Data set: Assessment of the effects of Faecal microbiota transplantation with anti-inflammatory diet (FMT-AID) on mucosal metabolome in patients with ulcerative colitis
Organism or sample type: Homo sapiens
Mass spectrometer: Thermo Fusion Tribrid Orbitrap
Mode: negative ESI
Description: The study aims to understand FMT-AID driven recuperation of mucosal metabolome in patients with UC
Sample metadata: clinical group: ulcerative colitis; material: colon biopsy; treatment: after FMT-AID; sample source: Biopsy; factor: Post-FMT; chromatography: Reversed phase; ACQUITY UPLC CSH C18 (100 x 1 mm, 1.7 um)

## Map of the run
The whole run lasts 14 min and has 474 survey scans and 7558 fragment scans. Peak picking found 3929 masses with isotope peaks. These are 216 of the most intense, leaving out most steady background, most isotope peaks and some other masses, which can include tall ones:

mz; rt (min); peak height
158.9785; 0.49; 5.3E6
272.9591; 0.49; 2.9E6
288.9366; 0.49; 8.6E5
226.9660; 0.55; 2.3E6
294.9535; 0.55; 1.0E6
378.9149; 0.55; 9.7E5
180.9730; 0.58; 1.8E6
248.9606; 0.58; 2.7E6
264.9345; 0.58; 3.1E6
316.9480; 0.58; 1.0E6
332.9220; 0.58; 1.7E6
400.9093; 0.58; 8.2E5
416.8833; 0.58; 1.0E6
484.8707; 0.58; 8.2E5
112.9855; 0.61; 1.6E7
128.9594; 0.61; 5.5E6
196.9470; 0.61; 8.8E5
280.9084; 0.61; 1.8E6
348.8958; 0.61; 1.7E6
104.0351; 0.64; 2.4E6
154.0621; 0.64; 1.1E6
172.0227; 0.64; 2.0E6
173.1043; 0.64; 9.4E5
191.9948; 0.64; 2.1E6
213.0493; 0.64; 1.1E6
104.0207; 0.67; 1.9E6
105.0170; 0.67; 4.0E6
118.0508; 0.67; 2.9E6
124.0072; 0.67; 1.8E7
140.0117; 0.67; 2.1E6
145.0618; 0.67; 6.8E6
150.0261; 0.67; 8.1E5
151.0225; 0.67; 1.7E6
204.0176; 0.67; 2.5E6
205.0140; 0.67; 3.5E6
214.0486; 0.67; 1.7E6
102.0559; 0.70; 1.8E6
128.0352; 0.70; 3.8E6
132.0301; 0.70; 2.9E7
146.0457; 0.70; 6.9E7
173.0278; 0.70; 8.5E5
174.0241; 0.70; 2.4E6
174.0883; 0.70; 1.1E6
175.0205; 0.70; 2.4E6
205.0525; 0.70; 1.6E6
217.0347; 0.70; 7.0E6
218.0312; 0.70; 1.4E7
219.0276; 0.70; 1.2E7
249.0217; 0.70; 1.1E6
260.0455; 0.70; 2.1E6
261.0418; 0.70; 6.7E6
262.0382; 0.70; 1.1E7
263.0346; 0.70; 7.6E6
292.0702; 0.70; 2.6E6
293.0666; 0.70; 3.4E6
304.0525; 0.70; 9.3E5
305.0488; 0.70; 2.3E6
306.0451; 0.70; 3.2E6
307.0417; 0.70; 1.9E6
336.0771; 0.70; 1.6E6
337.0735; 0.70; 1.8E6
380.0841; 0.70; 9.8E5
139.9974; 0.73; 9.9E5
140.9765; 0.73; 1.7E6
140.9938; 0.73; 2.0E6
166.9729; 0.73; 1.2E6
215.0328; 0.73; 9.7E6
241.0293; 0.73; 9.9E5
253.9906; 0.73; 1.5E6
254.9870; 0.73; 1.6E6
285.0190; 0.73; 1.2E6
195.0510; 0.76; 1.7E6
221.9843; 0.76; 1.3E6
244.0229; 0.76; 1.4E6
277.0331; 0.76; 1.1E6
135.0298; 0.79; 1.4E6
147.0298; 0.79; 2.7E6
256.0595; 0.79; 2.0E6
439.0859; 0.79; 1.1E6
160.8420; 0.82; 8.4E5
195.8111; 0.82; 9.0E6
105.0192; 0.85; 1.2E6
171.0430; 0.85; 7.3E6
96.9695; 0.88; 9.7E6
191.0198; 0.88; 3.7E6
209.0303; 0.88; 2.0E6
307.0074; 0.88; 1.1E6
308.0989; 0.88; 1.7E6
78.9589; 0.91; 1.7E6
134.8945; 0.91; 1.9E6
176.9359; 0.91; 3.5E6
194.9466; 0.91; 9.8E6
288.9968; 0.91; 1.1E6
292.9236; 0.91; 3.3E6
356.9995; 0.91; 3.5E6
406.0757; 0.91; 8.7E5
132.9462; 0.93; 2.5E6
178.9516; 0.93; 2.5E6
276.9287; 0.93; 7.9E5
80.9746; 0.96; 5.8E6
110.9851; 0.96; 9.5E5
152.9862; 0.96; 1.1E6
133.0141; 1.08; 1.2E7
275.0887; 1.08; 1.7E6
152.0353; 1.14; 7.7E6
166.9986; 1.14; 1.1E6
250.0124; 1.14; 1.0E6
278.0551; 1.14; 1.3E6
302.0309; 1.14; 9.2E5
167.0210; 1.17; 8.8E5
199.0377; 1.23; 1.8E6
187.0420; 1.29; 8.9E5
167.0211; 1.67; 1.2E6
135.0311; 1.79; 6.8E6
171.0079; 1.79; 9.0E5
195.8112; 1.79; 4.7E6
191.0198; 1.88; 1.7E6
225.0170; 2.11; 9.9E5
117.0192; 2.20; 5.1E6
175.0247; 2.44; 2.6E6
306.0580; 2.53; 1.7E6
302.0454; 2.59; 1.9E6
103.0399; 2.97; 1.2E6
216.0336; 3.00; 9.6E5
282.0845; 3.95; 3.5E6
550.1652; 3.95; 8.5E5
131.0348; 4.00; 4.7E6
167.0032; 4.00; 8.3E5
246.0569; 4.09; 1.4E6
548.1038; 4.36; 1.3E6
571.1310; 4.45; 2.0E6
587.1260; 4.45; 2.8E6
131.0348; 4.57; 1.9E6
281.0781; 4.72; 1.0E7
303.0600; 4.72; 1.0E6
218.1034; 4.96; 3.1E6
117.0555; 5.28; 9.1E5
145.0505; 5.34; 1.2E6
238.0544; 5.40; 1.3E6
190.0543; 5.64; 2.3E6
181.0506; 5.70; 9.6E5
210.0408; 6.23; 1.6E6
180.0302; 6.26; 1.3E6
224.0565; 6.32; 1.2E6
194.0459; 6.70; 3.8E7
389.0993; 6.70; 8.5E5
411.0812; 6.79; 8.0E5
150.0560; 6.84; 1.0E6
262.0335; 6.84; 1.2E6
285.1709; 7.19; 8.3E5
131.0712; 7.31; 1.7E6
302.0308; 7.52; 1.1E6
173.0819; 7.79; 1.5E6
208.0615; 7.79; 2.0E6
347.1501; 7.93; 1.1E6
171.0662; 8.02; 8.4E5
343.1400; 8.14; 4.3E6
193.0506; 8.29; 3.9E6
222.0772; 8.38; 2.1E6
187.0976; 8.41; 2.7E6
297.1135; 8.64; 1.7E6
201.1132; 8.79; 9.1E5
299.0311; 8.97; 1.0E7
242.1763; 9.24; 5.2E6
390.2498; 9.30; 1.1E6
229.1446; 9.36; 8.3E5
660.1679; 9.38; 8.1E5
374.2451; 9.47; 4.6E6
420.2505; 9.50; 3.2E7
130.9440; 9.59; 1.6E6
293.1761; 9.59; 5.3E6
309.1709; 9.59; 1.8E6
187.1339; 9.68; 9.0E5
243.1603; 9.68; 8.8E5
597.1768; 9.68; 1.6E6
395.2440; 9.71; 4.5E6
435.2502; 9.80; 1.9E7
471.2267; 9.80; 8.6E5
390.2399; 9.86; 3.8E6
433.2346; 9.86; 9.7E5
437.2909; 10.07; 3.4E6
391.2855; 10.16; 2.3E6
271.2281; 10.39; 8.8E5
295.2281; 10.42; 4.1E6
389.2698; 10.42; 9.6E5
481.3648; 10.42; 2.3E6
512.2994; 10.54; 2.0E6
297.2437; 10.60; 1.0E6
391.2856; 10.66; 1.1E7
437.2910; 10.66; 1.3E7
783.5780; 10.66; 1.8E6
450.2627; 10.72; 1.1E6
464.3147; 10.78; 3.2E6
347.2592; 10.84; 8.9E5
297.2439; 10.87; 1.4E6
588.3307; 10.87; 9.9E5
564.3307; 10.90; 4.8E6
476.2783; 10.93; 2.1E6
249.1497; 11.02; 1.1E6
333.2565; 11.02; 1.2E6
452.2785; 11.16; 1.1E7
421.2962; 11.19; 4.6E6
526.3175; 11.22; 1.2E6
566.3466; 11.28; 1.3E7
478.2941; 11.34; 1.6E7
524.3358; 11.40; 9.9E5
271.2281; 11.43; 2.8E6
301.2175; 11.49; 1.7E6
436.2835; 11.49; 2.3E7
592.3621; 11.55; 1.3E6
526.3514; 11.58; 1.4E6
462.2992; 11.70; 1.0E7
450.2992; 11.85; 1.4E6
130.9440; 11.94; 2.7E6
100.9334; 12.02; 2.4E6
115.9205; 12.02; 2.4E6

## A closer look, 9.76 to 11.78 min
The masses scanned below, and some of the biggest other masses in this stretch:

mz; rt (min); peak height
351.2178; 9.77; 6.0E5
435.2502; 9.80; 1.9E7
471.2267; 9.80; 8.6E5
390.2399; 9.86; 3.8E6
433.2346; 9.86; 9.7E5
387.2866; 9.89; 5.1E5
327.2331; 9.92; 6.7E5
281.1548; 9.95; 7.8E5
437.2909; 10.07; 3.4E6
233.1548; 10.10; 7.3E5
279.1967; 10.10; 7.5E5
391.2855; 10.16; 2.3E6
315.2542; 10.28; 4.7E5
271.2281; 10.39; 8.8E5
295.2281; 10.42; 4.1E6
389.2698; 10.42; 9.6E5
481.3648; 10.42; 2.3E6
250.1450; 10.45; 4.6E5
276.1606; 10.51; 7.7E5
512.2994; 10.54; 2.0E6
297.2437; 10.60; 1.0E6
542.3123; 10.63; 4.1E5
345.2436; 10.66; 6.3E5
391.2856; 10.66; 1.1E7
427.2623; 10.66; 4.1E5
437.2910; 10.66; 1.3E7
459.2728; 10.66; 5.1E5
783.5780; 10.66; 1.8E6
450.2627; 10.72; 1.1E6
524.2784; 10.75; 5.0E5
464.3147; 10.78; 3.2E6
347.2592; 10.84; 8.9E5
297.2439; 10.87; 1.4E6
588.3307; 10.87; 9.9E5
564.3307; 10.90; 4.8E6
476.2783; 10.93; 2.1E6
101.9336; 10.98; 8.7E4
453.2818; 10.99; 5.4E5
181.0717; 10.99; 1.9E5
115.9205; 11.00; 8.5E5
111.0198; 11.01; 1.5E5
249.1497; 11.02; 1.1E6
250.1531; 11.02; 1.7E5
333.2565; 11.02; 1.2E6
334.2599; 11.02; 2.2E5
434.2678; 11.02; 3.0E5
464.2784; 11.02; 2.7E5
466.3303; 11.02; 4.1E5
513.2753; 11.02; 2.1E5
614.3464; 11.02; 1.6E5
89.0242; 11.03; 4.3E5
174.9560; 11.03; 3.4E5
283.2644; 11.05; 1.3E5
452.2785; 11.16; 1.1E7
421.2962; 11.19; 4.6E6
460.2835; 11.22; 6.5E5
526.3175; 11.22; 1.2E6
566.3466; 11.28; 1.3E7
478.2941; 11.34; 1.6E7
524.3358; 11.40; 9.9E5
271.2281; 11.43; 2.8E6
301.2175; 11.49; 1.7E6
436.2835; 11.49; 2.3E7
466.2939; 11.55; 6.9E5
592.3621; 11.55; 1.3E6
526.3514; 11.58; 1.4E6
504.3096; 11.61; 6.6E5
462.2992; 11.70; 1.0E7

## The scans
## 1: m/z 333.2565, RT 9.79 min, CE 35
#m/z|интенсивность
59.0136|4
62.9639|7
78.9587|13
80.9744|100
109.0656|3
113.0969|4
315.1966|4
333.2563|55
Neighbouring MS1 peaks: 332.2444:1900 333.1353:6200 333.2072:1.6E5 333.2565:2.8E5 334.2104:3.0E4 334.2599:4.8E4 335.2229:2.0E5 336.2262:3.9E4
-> Assigned product ions: 80.9744 H2O3P-, 78.9587 O3P-. Best ion formula, uncertain: C18H38O3P-.

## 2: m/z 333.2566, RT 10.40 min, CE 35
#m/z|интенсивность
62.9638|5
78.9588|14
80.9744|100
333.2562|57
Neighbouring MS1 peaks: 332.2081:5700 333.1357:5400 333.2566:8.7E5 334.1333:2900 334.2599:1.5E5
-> Fragments: 80.9744 H2O3P-, 78.9588 O3P-. Likely formula C18H39O3P ([M-H]-, ion C18H38O3P-).
Candidates for C18H39O3P [M-H]-, with the chance of each:
  CCCCCCCCCCCCCCCCCCO[PH](=O)O 0.29
  octadecan-3-yl dihydrogen phosphite, CCCCCCCCCCCCCCCC(CC)OP(O)O 0.03
  CC(C)CCCCCCCCCCCCCCCOP(O)O (in silico) 0.03
  something else 0.65

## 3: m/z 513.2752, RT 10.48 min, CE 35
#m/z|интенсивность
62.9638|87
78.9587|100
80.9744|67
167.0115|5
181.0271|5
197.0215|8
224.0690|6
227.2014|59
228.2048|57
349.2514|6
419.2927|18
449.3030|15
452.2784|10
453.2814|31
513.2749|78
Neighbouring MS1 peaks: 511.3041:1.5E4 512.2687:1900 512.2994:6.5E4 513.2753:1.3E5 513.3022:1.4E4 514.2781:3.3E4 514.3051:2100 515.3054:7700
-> Fragments: 419.2927 C22H44O5P-, 349.2514 C18H38O4P-, 227.2014 C14H27O2-, 181.0271 C5H10O5P-, 80.9744 H2O3P-, 78.9587 O3P-. The ion is best explained as C23H47O8P2-.

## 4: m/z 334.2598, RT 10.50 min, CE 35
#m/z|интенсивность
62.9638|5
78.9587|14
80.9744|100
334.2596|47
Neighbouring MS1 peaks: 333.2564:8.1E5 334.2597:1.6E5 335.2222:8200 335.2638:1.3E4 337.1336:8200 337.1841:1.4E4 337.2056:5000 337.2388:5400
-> Likely formula C18H39O3P ([M-H]-, ion C18H38O3P-). What was isolated is the M+1 isotope of that ion.

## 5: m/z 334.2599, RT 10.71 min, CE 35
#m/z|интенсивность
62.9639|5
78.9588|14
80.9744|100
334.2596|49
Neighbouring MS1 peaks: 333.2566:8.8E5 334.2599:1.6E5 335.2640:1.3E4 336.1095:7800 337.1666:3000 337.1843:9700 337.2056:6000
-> Likely formula C18H39O3P ([M-H]-, ion C18H38O3P-). What was isolated is the M+1 isotope of that ion.

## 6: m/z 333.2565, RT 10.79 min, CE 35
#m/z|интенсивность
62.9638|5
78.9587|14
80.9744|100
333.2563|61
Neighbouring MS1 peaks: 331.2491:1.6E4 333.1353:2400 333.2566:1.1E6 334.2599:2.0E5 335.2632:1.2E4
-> Assigned product ions: 80.9744 H2O3P-, 78.9587 O3P-. Likely formula C18H39O3P ([M-H]-, ion C18H38O3P-).
Candidates for C18H39O3P [M-H]-, with the chance of each:
  CCCCCCCCCCCCCCCCCCO[PH](=O)O 0.29
  octadecan-3-yl dihydrogen phosphite, CCCCCCCCCCCCCCCC(CC)OP(O)O 0.03
  CC(C)CCCCCCCCCCCCCCCOP(O)O (in silico) 0.03
  something else 0.65

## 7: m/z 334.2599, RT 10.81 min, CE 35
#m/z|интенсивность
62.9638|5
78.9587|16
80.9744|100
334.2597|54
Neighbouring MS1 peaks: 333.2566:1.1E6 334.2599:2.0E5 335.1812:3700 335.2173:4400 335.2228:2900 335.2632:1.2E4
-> Likely formula C18H39O3P ([M-H]-, ion C18H38O3P-). What was isolated is the M+1 isotope of that ion.

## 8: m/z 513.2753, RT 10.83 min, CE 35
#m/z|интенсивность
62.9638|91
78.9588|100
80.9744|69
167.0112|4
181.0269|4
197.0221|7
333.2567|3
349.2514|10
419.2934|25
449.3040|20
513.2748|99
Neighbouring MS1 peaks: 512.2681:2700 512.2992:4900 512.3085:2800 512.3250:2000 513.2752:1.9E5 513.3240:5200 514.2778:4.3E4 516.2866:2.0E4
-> Assigned product ions: 419.2934 C22H44O5P-, 349.2514 C18H38O4P-, 181.0269 C5H10O5P-, 167.0112 C4H8O5P-, 80.9744 H2O3P-, 78.9588 O3P-. Level 4: C23H47O8P2-.

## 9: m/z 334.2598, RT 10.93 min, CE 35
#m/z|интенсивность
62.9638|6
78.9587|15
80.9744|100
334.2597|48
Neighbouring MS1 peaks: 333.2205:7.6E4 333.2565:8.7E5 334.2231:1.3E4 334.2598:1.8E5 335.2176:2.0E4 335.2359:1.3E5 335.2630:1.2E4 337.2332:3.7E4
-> Likely formula C18H39O3P ([M-H]-, ion C18H38O3P-). What was isolated is the M+1 isotope of that ion.

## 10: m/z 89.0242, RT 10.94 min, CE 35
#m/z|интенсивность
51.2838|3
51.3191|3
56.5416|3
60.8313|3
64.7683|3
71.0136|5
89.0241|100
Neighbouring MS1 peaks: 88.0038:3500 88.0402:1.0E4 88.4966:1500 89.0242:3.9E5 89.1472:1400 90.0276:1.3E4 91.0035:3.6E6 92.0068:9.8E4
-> Neutral losses: H2O to 71.0136. The ion is C3H5O3-. This scan alone may not settle the call.

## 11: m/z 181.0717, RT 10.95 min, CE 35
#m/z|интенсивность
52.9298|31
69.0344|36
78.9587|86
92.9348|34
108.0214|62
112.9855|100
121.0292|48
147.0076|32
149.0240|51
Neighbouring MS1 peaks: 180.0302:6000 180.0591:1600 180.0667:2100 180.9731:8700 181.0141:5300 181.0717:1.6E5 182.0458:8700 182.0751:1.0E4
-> Best ion formula, uncertain: C6H13O6-. Some main peaks are unassigned, so the spectrum may be mixed.

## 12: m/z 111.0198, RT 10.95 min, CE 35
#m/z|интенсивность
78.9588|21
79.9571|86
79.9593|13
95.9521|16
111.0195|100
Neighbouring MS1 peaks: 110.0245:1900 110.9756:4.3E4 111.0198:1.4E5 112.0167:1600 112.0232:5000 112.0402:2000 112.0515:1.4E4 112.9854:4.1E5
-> Likely inorganic or metal-containing ion.

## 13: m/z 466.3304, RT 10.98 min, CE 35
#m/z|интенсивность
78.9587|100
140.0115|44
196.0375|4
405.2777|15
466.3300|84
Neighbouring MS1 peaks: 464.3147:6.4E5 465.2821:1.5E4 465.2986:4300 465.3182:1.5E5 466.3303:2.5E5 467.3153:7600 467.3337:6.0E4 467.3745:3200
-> Fragments: 140.0115 C2H7NO4P-, 78.9587 O3P-. Tentatively the lipid LPE O-18:0 (C23H50NO6P, [M-H]-).

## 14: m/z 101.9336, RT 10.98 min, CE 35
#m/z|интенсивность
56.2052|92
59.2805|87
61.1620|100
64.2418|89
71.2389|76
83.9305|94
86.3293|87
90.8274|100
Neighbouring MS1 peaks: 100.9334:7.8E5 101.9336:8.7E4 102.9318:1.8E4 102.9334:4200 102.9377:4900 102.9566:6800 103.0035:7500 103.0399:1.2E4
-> Likely inorganic or metal-containing ion. This scan alone may not settle the call.

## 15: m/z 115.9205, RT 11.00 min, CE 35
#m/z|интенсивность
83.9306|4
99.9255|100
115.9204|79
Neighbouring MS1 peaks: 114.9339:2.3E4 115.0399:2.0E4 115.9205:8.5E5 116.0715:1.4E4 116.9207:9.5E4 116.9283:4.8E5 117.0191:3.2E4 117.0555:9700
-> Likely inorganic or metal-containing ion.

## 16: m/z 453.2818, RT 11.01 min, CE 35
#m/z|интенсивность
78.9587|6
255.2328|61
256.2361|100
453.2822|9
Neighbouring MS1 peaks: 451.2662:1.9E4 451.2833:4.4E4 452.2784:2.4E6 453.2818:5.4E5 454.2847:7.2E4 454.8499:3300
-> The ion is C21H43NO7P-. What was isolated is the M+1 isotope of that ion.

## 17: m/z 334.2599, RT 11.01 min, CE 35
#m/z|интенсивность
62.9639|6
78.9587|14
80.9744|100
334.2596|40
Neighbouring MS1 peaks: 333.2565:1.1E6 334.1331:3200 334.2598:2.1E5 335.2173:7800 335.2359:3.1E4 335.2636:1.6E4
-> Likely formula C18H39O3P ([M-H]-, ion C18H38O3P-). What was isolated is the M+1 isotope of that ion.

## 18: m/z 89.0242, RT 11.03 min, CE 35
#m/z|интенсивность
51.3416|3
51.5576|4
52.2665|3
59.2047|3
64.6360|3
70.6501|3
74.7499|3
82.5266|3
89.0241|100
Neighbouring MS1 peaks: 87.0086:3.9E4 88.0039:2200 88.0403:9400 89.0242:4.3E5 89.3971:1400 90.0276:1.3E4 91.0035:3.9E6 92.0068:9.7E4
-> Best ion formula, uncertain: C3H5O3-. This scan alone may not settle the call.

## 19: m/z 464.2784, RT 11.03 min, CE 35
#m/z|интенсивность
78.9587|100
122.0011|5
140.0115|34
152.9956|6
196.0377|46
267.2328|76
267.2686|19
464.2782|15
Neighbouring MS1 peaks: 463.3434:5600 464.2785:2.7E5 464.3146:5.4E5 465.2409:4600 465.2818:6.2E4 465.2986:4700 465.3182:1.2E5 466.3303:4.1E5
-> Peaks explained: 267.2328 C17H31O2-, 196.0377 C5H11NO5P-, 78.9587 O3P-. The ion is C22H43NO7P-. Class: Glycerophospholipids.

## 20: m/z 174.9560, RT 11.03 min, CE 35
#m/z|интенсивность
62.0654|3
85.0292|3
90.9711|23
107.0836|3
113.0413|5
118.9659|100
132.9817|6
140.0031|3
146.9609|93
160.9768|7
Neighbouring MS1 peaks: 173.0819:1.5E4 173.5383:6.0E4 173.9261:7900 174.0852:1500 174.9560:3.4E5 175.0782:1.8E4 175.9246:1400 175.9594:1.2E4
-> Probably not a sample metabolite as such: calcium adduct ion, CaC3H3O6-.

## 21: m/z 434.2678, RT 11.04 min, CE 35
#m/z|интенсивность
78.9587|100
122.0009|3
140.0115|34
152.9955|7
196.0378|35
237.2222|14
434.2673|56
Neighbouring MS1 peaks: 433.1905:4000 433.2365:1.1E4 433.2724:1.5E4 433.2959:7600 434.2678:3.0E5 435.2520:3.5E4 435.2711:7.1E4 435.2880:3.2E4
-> Fragments: 196.0378 C5H11NO5P-, 140.0115 C2H7NO4P-, 78.9587 O3P-. Tentatively the lipid LPE O-16:2 (C21H42NO6P, [M-H]-).

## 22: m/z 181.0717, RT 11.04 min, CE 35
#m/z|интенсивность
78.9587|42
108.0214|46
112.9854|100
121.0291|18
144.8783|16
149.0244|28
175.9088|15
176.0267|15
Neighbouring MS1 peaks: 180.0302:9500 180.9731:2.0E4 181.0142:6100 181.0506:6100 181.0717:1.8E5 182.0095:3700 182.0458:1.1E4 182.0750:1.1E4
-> Best ion formula, uncertain: C6H13O6-. Some main peaks are unassigned, so the spectrum may be mixed.

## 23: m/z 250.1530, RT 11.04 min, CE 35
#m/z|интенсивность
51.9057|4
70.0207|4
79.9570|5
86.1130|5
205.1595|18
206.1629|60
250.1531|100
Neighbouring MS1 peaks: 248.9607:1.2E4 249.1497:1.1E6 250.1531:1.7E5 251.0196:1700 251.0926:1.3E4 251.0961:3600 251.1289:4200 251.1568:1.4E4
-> Neutral losses: CO2 to 206.1629. The ion is C15H21O3-. What was isolated is the M+1 isotope of that ion.

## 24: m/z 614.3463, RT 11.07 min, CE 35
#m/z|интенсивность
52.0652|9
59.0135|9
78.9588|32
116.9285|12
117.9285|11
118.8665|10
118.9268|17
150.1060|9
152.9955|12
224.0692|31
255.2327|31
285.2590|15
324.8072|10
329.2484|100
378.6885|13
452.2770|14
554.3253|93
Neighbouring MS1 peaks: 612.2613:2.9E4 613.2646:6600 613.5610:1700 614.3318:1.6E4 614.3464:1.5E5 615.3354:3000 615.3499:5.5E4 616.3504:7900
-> Fragment formulas: 554.3253 C29H49NO7P-, 329.2484 C22H33O2-, 78.9588 O3P-. Level 3: LPC 22:5 | C30H52NO7P | [M+HCOO]-.

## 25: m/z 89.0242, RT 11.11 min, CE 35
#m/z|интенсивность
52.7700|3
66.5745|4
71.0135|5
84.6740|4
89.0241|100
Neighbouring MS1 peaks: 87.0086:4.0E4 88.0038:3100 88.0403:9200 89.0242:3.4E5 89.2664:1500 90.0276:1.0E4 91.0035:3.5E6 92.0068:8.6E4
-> Neutral losses: H2O to 71.0135. The ion is C3H5O3-. This scan alone may not settle the call.

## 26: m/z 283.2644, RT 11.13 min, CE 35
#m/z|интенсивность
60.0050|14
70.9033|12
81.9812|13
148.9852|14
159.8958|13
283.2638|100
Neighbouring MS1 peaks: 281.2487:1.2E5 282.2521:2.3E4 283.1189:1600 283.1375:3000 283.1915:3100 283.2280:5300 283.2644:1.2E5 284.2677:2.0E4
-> Best ion formula, uncertain: C18H35O2-. Possibly formed in the source.

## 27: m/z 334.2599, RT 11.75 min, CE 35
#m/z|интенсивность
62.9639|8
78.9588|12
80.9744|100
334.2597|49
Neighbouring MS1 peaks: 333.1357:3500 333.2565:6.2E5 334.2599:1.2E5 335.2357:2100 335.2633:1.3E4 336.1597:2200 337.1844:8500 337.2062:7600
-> Likely formula C18H39O3P ([M-H]-, ion C18H38O3P-). What was isolated is the M+1 isotope of that ion.

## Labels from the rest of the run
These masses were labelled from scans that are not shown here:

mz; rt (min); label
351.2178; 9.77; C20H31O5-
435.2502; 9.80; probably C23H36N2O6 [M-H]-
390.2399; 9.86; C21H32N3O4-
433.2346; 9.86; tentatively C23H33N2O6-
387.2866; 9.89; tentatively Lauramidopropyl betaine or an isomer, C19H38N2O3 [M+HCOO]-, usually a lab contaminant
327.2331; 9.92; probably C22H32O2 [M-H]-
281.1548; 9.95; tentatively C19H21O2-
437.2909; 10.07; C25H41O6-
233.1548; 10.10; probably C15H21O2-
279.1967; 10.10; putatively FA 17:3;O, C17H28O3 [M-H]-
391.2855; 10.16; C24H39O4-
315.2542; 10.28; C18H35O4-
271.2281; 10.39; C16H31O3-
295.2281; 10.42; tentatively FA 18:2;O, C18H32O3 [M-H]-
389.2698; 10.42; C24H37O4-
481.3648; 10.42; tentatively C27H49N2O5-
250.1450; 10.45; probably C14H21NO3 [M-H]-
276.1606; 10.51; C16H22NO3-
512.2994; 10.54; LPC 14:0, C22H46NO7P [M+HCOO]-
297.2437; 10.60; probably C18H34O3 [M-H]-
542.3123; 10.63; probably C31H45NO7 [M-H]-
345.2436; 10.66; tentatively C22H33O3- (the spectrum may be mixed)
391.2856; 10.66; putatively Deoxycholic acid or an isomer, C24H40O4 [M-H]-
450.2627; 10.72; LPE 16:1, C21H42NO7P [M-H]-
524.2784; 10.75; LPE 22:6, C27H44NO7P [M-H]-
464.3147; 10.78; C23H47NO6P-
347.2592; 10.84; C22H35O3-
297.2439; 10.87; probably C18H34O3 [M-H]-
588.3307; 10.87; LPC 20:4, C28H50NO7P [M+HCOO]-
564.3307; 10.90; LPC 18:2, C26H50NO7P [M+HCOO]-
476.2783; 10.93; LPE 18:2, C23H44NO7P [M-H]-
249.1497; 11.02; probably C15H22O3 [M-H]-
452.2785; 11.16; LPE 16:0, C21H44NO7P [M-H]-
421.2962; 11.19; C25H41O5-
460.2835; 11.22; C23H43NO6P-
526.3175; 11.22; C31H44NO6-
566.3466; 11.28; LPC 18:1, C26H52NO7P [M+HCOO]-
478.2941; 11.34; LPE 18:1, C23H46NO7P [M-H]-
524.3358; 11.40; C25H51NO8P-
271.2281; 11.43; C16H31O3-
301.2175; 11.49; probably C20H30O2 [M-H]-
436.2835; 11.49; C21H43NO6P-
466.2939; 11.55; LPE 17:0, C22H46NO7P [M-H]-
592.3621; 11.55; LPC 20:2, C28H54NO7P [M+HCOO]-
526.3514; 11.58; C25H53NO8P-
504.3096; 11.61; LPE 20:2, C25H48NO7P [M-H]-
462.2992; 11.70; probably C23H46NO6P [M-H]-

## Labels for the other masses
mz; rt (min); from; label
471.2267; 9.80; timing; probably [M+Cl]- of the molecule that gives 435.2502 (C23H36N2O6)
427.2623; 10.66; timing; probably [M+Cl]- of the molecule that gives 391.2856 (putatively Deoxycholic acid or an isomer)
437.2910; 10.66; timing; probably [M+HCOO]- of the molecule that gives 391.2856 (putatively Deoxycholic acid or an isomer)
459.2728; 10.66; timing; probably [M-H+HCOONa]- of the molecule that gives 391.2856 (putatively Deoxycholic acid or an isomer)
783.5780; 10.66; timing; probably [2M-H]- of the molecule that gives 391.2856 (putatively Deoxycholic acid or an isomer)
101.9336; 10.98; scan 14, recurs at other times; probably an inorganic or metal-containing ion (perhaps background, or a peak's tail)
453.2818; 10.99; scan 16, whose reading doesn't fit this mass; unknown
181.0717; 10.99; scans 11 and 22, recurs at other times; tentatively C6H13O6- (the spectrum may be mixed) (perhaps background, or a peak's tail)
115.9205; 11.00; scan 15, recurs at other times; probably an inorganic or metal-containing ion (perhaps background, or a peak's tail)
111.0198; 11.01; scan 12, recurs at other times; probably an inorganic or metal-containing ion (perhaps background, or a peak's tail)
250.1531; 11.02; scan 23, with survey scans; probably an isotope peak of 249.1497
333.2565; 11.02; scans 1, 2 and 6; probably C18H39O3P [M-H]-
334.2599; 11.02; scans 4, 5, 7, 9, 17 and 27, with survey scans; probably an isotope peak of 333.2565
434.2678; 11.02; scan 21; tentatively LPE O-16:2, C21H42NO6P [M-H]-
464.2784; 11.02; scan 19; C22H43NO7P-
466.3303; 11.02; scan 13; tentatively LPE O-18:0, C23H50NO6P [M-H]-
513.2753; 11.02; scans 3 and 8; C23H47O8P2-
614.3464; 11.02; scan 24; LPC 22:5, C30H52NO7P [M+HCOO]-
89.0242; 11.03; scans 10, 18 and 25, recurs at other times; probably C3H5O3- (perhaps background, or a peak's tail)
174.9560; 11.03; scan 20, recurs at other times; probably a calcium adduct ion (perhaps background, or a peak's tail)
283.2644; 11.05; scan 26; tentatively C18H35O2-

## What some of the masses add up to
- At 9.80 min, 2 masses probably come from one molecule, C23H36N2O6: 435.2502 [M-H]- and 471.2267 [M+Cl]-.
- At 10.66 min, 5 masses probably come from one molecule, putatively Deoxycholic acid or an isomer (C24H40O4): 391.2856 [M-H]-, 437.2910 [M+HCOO]-, 427.2623 [M+Cl]-, 459.2728 [M-H+HCOONa]- and 783.5780 [2M-H]-.